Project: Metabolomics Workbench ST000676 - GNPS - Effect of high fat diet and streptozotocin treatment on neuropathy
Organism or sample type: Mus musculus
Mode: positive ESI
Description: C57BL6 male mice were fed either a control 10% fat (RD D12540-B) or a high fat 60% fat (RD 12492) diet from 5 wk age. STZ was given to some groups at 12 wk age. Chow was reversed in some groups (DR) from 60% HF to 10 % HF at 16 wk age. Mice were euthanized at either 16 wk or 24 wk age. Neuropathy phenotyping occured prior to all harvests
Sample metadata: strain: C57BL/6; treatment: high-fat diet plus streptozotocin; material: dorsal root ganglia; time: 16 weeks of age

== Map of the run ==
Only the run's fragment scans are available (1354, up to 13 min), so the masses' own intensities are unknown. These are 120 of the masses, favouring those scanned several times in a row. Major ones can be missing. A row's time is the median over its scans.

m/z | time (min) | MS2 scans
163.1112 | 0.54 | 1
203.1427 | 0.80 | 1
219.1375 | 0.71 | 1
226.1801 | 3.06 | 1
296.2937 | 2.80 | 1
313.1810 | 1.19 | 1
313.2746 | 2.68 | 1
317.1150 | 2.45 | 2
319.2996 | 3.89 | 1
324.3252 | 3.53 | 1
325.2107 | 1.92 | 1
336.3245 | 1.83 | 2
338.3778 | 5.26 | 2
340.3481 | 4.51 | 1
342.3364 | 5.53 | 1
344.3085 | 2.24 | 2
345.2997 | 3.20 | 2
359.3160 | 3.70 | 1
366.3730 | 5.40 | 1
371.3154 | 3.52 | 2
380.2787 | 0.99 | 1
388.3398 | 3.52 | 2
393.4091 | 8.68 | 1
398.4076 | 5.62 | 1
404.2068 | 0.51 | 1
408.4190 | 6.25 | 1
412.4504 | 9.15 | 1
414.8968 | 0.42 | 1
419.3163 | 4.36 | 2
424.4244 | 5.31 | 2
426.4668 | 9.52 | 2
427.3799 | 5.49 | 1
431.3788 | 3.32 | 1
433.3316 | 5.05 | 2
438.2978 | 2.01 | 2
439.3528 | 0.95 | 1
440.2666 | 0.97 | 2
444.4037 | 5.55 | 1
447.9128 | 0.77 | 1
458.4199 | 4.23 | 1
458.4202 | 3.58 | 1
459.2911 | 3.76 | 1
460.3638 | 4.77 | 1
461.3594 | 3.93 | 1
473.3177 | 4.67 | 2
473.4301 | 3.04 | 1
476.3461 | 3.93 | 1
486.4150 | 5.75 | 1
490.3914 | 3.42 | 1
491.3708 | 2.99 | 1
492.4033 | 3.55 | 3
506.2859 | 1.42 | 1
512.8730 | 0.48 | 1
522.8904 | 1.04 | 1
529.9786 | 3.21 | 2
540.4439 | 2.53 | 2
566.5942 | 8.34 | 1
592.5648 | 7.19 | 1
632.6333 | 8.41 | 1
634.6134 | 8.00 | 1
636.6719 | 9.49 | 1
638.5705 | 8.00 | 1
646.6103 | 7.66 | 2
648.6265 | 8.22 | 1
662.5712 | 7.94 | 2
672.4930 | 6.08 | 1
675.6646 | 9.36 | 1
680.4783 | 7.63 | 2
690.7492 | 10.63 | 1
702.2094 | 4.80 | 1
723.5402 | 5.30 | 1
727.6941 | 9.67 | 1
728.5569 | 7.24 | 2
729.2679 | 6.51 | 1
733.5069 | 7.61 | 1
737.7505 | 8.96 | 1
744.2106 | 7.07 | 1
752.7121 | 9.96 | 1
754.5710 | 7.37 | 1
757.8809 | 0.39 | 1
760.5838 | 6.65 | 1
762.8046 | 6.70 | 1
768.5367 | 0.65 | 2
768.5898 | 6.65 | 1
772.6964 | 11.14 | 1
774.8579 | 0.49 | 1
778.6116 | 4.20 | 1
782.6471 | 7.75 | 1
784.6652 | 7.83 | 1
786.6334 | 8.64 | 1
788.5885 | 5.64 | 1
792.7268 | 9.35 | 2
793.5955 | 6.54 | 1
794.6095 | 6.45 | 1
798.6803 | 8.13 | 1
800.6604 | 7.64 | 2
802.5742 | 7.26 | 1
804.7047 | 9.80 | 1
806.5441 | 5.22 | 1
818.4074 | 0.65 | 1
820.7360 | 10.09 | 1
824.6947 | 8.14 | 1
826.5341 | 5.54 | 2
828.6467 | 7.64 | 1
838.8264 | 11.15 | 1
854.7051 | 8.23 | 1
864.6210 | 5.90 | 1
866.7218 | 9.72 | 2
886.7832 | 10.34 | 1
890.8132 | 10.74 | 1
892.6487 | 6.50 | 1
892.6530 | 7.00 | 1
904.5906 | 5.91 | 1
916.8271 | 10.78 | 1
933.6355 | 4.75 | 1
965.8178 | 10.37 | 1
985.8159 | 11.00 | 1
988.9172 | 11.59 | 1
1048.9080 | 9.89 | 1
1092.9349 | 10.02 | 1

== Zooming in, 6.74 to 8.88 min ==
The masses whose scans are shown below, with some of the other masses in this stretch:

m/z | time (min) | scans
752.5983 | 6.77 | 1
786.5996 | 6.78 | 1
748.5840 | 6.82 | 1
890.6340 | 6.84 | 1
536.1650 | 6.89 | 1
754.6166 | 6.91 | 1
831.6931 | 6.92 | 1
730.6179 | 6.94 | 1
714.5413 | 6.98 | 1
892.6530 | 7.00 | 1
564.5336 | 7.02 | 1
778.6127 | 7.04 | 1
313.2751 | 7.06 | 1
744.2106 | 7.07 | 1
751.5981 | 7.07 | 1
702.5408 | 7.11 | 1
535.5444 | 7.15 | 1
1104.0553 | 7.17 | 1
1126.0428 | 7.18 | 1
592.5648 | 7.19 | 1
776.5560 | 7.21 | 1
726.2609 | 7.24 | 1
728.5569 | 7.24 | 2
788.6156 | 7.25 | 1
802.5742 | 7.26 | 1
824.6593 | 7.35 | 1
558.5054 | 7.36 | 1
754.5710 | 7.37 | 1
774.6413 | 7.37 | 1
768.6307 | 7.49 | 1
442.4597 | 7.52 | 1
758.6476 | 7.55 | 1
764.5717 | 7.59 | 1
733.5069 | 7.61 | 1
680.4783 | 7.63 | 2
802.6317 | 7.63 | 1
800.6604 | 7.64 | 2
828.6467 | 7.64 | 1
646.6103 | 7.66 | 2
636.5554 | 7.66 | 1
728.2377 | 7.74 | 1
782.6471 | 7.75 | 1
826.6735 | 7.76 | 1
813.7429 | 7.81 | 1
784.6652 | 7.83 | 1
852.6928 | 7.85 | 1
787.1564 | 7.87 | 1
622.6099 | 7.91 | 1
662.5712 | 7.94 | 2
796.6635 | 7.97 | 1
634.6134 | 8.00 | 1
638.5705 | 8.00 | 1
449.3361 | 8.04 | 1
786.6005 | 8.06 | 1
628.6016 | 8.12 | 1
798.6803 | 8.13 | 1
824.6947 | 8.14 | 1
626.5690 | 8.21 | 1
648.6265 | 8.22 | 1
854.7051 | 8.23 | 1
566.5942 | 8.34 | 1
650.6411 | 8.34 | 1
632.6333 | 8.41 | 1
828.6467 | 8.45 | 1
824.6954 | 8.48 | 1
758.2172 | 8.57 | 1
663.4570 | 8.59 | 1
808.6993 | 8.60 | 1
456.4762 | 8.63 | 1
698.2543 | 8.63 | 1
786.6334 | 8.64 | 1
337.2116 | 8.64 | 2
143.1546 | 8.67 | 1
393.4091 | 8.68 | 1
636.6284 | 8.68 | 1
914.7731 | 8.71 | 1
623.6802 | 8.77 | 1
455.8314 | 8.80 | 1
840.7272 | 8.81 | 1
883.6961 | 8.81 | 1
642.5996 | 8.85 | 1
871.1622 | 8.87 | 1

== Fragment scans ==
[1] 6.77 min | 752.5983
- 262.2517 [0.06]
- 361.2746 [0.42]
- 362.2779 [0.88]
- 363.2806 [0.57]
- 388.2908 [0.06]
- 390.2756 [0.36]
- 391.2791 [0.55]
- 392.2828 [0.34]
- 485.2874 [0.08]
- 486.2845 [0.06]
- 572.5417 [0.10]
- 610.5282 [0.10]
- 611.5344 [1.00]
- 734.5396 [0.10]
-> Likely the lipid HexCer 36:0;O2 (C42H83NO8, [M+Na]+). A better scan would help confirm this. Confidence 0.72.
Peak assignments:
- 361.2746 C23H37O3+
- 392.2828 C23H38NO4+
- 572.5417 C36H71NNaO2+

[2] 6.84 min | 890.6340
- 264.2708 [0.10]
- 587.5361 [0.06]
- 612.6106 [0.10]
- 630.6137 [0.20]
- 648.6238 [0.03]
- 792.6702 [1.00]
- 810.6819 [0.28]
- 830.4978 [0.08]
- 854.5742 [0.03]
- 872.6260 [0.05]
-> Tentatively the lipid SHexCer 42:2;O2 (C48H91NO11S, [M+H]+). Confidence 0.64.
Peak assignments:
- 264.2708 C18H34N+
- 792.6702 C48H90NO7+
- 810.6819 C48H92NO8+
- 872.6260 C48H90NO10S+

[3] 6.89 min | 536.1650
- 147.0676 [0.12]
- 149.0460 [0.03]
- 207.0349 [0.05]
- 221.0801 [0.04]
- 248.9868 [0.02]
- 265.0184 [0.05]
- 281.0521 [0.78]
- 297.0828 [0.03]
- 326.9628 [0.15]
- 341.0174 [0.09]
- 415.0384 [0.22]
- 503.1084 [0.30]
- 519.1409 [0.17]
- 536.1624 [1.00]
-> Likely siloxane background ion. Confidence 0.95.

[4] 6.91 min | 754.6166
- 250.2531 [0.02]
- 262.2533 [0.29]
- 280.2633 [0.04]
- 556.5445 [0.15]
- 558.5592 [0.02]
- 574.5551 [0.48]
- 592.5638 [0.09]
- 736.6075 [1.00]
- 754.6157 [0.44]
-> Tentatively the lipid HexCer 38:2;O2 (C44H83NO8, [M+H]+). Confidence 0.65.
Peak assignments:
- 262.2533 C18H32N+
- 556.5445 C38H70NO+
- 574.5551 C38H72NO2+
- 592.5638 C38H74NO3+
- 736.6075 C44H82NO7+
- 754.6157 C44H84NO8+ (precursor)

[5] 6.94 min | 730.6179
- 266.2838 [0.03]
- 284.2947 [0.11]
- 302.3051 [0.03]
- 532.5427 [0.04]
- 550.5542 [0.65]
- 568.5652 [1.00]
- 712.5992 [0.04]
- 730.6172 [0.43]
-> Likely the lipid HexCer 36:0;O2 (C42H83NO8, [M+H]+). Confidence 0.81.
Peak assignments:
- 284.2947 C18H38NO+
- 532.5427 C36H70NO+
- 550.5542 C36H72NO2+
- 568.5652 C36H74NO3+
- 730.6172 C42H84NO8+ (precursor)

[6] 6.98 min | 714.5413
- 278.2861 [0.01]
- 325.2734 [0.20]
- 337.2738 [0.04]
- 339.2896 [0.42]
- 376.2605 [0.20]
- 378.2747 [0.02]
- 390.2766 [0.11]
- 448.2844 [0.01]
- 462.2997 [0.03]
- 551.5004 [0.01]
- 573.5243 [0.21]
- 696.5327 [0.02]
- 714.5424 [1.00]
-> Ion formula probably C40H77NO7P+.
Peak assignments:
- 325.2734 C20H37O3+
- 337.2738 C21H37O3+
- 339.2896 C21H39O3+
- 376.2605 C19H39NO4P+
- 378.2747 C19H41NO4P+
- 390.2766 C20H41NO4P+
- 462.2997 C23H45NO6P+
- 573.5243 C38H69O3+
- 696.5327 C40H75NO6P+
- 714.5424 C40H77NO7P+ (precursor)

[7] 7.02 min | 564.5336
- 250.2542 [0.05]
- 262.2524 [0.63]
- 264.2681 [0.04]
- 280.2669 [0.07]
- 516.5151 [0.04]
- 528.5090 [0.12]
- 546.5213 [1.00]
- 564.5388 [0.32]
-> Tentatively the lipid Cer 36:2;O2 (C36H69NO3, [M+H]+). Confidence 0.58.
Peak assignments:
- 250.2542 C17H32N+
- 262.2524 C18H32N+
- 264.2681 C18H34N+
- 546.5213 C36H68NO2+
- 564.5388 C36H70NO3+ (precursor)

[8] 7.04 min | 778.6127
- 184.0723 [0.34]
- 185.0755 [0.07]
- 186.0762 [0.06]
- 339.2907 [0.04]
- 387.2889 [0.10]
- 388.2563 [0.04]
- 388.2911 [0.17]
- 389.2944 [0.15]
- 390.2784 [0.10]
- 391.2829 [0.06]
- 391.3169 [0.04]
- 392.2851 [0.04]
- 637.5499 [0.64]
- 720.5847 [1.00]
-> Ion formula probably C44H86NNaO6P+. This ion alone may not settle the call. Confidence 0.54.
Peak assignments:
- 339.2907 C21H39O3+
- 391.3169 C23H44NaO3+

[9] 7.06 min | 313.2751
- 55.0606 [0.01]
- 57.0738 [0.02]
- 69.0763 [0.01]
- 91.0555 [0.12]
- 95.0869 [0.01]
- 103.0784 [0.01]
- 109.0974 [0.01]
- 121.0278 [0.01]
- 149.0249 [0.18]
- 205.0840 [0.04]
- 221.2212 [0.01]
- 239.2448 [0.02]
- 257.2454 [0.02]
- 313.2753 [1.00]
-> The ion is C19H37O3+. May be an in-source fragment.

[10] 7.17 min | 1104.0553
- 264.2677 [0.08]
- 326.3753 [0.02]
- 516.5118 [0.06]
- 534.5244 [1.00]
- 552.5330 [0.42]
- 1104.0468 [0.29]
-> Ion formula probably C70H139N2O6+. Some main peaks are unassigned, so the spectrum may be mixed.

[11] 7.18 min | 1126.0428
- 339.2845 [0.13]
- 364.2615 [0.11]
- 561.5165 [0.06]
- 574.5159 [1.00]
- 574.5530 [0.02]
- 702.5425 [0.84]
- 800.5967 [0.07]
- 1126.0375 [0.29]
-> Ion formula probably C70H138N2NaO6+. This ion alone may not settle the call. Some main peaks are unassigned, so the spectrum may be mixed.

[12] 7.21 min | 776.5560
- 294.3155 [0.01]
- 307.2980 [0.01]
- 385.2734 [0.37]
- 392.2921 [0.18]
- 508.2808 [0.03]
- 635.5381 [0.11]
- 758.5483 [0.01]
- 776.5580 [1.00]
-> Tentatively the lipid PE O-40:7 (C45H78NO7P, [M+H]+). Confidence 0.51.
Peak assignments:
- 392.2921 C20H43NO4P+
- 508.2808 C27H43NO6P+
- 758.5483 C45H77NO6P+
- 776.5580 C45H79NO7P+ (precursor)

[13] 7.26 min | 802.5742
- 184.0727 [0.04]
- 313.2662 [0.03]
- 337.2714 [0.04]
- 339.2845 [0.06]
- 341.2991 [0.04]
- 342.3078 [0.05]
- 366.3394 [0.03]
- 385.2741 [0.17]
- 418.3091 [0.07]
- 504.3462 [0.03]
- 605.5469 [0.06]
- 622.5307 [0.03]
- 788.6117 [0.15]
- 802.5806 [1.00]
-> Ion formula probably C47H81NO7P+. Confidence 0.52.
Peak assignments:
- 184.0727 C5H15NO4P+
- 366.3394 C23H44NO2+
- 504.3462 C26H51NO6P+
- 622.5307 C38H73NO3P+
- 802.5806 C47H81NO7P+ (precursor)

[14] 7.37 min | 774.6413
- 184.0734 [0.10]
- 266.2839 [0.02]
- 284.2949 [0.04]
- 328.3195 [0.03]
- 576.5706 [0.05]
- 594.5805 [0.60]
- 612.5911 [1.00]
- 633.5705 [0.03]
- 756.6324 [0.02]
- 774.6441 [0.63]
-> Likely the lipid HexCer 38:0;O3 (C44H87NO9, [M+H]+). Confidence 0.74.
Peak assignments:
- 576.5706 C38H74NO2+
- 594.5805 C38H76NO3+
- 612.5911 C38H78NO4+
- 774.6441 C44H88NO9+ (precursor)

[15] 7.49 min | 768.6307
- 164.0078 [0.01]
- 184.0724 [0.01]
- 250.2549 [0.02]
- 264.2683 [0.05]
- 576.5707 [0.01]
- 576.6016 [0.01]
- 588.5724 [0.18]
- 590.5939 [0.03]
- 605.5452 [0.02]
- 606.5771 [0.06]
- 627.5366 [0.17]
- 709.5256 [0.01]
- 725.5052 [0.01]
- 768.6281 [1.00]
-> HexCer 39:2;O2, C45H85NO8, [M+H]+; hexosylceramide by its class-specific fragments.
Peak assignments:
- 250.2549 C17H32N+
- 264.2683 C18H34N+
- 576.5707 C38H74NO2+
- 588.5724 C39H74NO2+
- 606.5771 C43H74O+•
- 768.6281 C45H86NO8+ (precursor)

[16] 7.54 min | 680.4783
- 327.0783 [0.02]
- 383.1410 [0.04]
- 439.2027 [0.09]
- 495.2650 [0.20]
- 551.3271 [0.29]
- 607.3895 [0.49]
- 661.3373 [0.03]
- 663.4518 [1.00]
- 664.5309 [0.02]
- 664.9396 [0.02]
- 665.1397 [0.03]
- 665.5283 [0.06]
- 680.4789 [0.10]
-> Tentatively Tris(2,4-di-tert-butylphenyl)phosphate, CC(C)(C)c1ccc(OP(=O)(Oc2ccc(C(C)(C)C)cc2C(C)(C)C)Oc2ccc(C(C)(C)C)cc2C(C)(C)C)c(C(C)(C)C)c1 (C42H63O4P, [M+NH4]+). Confidence 0.61. Likely class: Organic phosphoric acids and derivatives.
Structure candidates for C42H63O4P [M+NH4]+, most likely first:
- Tris(2,4-di-tert-butylphenyl)phosphate, CC(C)(C)c1ccc(OP(=O)(Oc2ccc(C(C)(C)C)cc2C(C)(C)C)Oc2ccc(C(C)(C)C)cc2C(C)(C)C)c(C(C)(C)C)c1 (0.61)
- tris(3,5-ditert-butylphenyl) phosphate, CC(C)(C)c1cc(OP(=O)(Oc2cc(C(C)(C)C)cc(C(C)(C)C)c2)Oc2cc(C(C)(C)C)cc(C(C)(C)C)c2)cc(C(C)(C)C)c1 (0.04)
- not listed (0.35)
Peak assignments:
- 383.1410 C22H24O4P+
- 439.2027 C26H32O4P+
- 495.2650 C30H40O4P+
- 551.3271 C34H48O4P+
- 607.3895 C38H56O4P+
- 663.4518 C42H64O4P+
- 680.4789 C42H67NO4P+ (precursor)

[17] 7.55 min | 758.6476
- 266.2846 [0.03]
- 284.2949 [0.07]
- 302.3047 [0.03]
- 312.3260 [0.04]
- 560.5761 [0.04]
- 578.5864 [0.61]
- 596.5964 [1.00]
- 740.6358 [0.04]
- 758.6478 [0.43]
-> Likely the lipid HexCer 38:0;O2 (C44H87NO8, [M+H]+). Confidence 0.85.
Peak assignments:
- 284.2949 C18H38NO+
- 578.5864 C38H76NO2+
- 596.5964 C38H78NO3+
- 758.6478 C44H88NO8+ (precursor)

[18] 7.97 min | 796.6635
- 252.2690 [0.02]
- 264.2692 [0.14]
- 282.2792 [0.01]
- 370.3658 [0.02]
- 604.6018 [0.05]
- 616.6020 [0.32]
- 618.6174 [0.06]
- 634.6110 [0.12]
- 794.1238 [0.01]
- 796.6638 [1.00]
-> HexCer 18:1;O2/23:1, C47H89NO8, [M+H]+; hexosylceramide by its class-specific fragments.
Peak assignments:
- 252.2690 C17H34N+
- 264.2692 C18H34N+
- 370.3658 C23H48NO2+
- 604.6018 C40H78NO2+
- 616.6020 C41H78NO2+
- 618.6174 C41H80NO2+
- 634.6110 C41H80NO3+
- 796.6638 C47H90NO8+ (precursor)

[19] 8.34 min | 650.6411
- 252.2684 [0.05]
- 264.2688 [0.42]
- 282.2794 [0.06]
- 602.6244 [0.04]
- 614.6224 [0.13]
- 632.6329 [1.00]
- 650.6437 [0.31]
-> [M+H]+ of Cer 18:1;O2/24:0, C42H83NO3 (rule-based lipid annotation). Double-bond positions are not determined.
Peak assignments:
- 252.2684 C17H34N+
- 264.2688 C18H34N+
- 282.2794 C18H36NO+
- 614.6224 C42H80NO+
- 632.6329 C42H82NO2+
- 650.6437 C42H84NO3+ (precursor)

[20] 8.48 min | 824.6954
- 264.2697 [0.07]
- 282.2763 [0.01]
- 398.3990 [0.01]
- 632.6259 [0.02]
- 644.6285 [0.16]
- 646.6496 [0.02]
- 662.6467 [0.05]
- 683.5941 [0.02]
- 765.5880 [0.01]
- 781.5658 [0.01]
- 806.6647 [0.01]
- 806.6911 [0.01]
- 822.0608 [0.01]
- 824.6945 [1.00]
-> hexosylceramide; HexCer 18:1;O2/25:1; C49H93NO8; [M+H]+.
Peak assignments:
- 264.2697 C18H34N+
- 398.3990 C25H52NO2+
- 632.6259 C46H80+•
- 644.6285 C47H80+•
- 646.6496 C43H84NO2+
- 662.6467 C43H84NO3+
- 806.6911 C49H92NO7+
- 824.6945 C49H94NO8+ (precursor)

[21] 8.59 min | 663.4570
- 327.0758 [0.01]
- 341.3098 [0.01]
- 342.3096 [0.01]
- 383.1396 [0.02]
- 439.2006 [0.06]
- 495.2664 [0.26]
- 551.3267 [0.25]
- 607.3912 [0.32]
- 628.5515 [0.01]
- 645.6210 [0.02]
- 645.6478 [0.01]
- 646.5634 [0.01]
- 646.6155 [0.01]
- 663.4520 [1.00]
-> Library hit: Tris(2,4-di-tert-butylphenyl)phosphate; C42H63O4P; [M+H]+; C(C)(C)(C)c1cc(C(C)(C)C)ccc1OP(=O)(Oc1ccc(C(C)(C)C)cc1C(C)(C)C)Oc1ccc(C(C)(C)C)cc1C(C)(C)C. Regioisomers cannot be ruled out by MS2.
Peak assignments:
- 383.1396 C22H24O4P+
- 495.2664 C30H40O4P+
- 551.3267 C34H48O4P+
- 607.3912 C38H56O4P+
- 663.4520 C42H64O4P+ (precursor)

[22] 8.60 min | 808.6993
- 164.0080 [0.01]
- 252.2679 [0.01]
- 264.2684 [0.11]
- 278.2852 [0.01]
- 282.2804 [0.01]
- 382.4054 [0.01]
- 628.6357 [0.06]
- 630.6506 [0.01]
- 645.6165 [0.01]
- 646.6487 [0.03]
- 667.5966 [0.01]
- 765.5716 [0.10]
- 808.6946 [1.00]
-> Precursor loses C6H10O5 to 646.6487, C6H12O6 to 628.6357.

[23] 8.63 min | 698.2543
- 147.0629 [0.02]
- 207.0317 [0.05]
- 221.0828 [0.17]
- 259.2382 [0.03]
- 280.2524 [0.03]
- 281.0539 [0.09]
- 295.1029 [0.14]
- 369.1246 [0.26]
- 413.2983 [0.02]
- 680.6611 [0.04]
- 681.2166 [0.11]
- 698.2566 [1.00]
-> Likely siloxane background ion. Confidence 0.95.

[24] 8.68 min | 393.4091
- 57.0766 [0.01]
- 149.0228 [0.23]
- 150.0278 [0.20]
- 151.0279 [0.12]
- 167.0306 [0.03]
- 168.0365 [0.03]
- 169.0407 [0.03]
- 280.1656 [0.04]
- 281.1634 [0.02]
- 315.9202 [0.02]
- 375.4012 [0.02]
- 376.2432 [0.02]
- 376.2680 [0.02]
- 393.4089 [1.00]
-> Ion formula probably C27H53O+. This ion alone may not settle the call.

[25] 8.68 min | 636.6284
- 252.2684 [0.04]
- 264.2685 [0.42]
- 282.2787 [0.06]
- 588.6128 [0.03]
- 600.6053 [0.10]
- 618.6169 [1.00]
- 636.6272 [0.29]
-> [M+H]+ of Cer 18:1;O2/23:0, C41H81NO3 (rule-based lipid annotation).
Peak assignments:
- 264.2685 C18H34N+
- 282.2787 C18H36NO+
- 600.6053 C41H78NO+
- 618.6169 C41H80NO2+
- 636.6272 C41H82NO3+ (precursor)

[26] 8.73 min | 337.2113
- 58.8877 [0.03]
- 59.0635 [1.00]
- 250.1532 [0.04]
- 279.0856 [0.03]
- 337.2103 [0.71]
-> Ion formula probably C18H29N2O4+. Some main peaks are unassigned, so the spectrum may be mixed.

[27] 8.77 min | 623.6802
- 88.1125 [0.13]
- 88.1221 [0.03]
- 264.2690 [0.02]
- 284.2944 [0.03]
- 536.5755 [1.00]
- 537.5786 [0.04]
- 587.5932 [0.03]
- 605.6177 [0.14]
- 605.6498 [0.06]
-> Formula candidates: C41H87N2O+, score 0.38. Small ions: 88.1125 C5H14N+.

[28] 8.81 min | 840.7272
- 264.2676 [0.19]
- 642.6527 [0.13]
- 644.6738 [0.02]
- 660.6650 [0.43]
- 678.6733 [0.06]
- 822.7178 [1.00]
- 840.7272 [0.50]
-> Ion C50H98NO8+, likely [M+H]+ of C50H97NO8; structure open. Confidence 0.99.
Peak assignments:
- 264.2676 C18H34N+
- 642.6527 C44H84NO+
- 660.6650 C44H86NO2+
- 678.6733 C44H88NO3+
- 822.7178 C50H96NO7+
- 840.7272 C50H98NO8+ (precursor)

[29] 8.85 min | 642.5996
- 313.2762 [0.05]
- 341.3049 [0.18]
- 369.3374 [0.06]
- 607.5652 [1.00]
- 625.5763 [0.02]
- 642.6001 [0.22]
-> Ion formula probably C39H80NO5+.
Peak assignments:
- 341.3049 C21H41O3+
- 369.3374 C23H45O3+
- 607.5652 C39H75O4+
- 642.6001 C39H80NO5+ (precursor)

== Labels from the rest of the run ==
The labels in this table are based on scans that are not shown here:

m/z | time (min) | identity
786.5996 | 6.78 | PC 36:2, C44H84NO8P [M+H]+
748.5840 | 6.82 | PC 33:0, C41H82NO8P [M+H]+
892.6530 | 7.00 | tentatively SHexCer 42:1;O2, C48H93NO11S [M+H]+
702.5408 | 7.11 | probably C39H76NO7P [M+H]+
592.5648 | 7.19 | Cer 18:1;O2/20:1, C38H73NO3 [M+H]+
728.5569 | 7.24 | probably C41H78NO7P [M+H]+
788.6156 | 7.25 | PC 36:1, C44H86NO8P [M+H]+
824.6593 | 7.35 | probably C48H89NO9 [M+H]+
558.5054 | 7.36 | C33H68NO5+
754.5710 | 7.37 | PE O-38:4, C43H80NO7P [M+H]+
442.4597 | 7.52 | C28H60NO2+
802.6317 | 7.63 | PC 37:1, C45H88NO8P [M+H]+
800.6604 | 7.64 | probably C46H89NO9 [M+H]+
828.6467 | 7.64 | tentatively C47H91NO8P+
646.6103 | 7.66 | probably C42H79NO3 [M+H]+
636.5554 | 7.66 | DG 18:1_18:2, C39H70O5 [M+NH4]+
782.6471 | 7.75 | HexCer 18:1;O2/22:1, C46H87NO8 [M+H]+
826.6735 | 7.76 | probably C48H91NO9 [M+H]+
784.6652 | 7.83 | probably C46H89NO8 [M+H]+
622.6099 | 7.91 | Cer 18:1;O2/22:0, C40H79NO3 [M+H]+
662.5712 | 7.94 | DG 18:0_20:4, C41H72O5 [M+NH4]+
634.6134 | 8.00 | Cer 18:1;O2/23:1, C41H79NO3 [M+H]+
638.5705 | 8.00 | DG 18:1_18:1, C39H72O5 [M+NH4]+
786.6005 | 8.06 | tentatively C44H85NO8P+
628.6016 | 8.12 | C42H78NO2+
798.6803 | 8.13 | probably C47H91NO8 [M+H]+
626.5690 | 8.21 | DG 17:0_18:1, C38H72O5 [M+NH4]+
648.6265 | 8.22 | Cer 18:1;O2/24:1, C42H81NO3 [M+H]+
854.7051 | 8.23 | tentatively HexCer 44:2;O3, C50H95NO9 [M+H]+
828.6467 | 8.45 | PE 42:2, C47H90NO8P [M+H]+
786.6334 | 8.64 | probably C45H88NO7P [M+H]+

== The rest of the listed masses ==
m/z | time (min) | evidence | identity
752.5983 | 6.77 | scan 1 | likely HexCer 36:0;O2, C42H83NO8 [M+Na]+
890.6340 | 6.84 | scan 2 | tentatively SHexCer 42:2;O2, C48H91NO11S [M+H]+
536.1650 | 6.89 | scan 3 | probably a siloxane background ion
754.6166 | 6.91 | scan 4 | tentatively HexCer 38:2;O2, C44H83NO8 [M+H]+
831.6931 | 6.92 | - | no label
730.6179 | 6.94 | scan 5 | likely HexCer 36:0;O2, C42H83NO8 [M+H]+
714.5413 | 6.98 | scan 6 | tentatively C40H77NO7P+
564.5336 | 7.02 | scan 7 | tentatively Cer 36:2;O2, C36H69NO3 [M+H]+
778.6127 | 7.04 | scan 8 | tentatively C44H86NNaO6P+
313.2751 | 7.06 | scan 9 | probably C19H37O3+
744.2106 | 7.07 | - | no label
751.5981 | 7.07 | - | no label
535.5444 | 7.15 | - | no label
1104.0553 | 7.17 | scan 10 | tentatively C70H139N2O6+ (the spectrum may be mixed)
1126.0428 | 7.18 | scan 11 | tentatively C70H138N2NaO6+ (the spectrum may be mixed)
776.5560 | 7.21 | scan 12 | tentatively PE O-40:7, C45H78NO7P [M+H]+
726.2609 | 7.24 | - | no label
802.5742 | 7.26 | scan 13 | tentatively C47H81NO7P+
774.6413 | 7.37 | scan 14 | likely HexCer 38:0;O3, C44H87NO9 [M+H]+
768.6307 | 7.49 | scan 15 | HexCer 39:2;O2, C45H85NO8 [M+H]+
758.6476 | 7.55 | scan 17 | likely HexCer 38:0;O2, C44H87NO8 [M+H]+
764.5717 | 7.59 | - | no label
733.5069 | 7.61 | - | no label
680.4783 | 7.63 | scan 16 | tentatively Tris(2,4-di-tert-butylphenyl)phosphate, C42H63O4P [M+NH4]+, usually a lab contaminant
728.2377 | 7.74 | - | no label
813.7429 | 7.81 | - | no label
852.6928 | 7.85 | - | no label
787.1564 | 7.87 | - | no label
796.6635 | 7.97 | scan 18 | HexCer 18:1;O2/23:1, C47H89NO8 [M+H]+
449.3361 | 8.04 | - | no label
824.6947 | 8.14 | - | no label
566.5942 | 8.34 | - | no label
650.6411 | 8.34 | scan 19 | Cer 18:1;O2/24:0, C42H83NO3 [M+H]+
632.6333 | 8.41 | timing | probably [M+H-H2O]+ of the molecule that gives 650.6411 (Cer 18:1;O2/24:0)
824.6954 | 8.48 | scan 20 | HexCer 18:1;O2/25:1, C49H93NO8 [M+H]+
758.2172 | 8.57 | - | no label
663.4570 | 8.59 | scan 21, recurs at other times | putatively Tris(2,4-di-tert-butylphenyl)phosphate, C42H63O4P [M+H]+, usually a lab contaminant (perhaps background, or a peak's tail)
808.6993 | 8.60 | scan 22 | no label
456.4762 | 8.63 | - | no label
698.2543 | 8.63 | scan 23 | probably a siloxane background ion
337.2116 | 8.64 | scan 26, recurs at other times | tentatively C18H29N2O4+ (the spectrum may be mixed) (perhaps background, or a peak's tail)
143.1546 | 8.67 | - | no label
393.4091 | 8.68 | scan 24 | tentatively C27H53O+
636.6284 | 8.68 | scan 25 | Cer 18:1;O2/23:0, C41H81NO3 [M+H]+
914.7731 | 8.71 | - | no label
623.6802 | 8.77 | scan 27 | no label
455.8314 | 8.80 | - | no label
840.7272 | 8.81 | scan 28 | probably C50H97NO8 [M+H]+
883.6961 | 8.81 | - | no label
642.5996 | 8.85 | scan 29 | tentatively C39H80NO5+
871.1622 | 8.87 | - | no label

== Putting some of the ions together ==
- At 8.34 min, 2 masses probably come from one molecule, Cer 18:1;O2/24:0 (C42H83NO3): 650.6411 [M+H]+ and 632.6333 [M+H-H2O]+.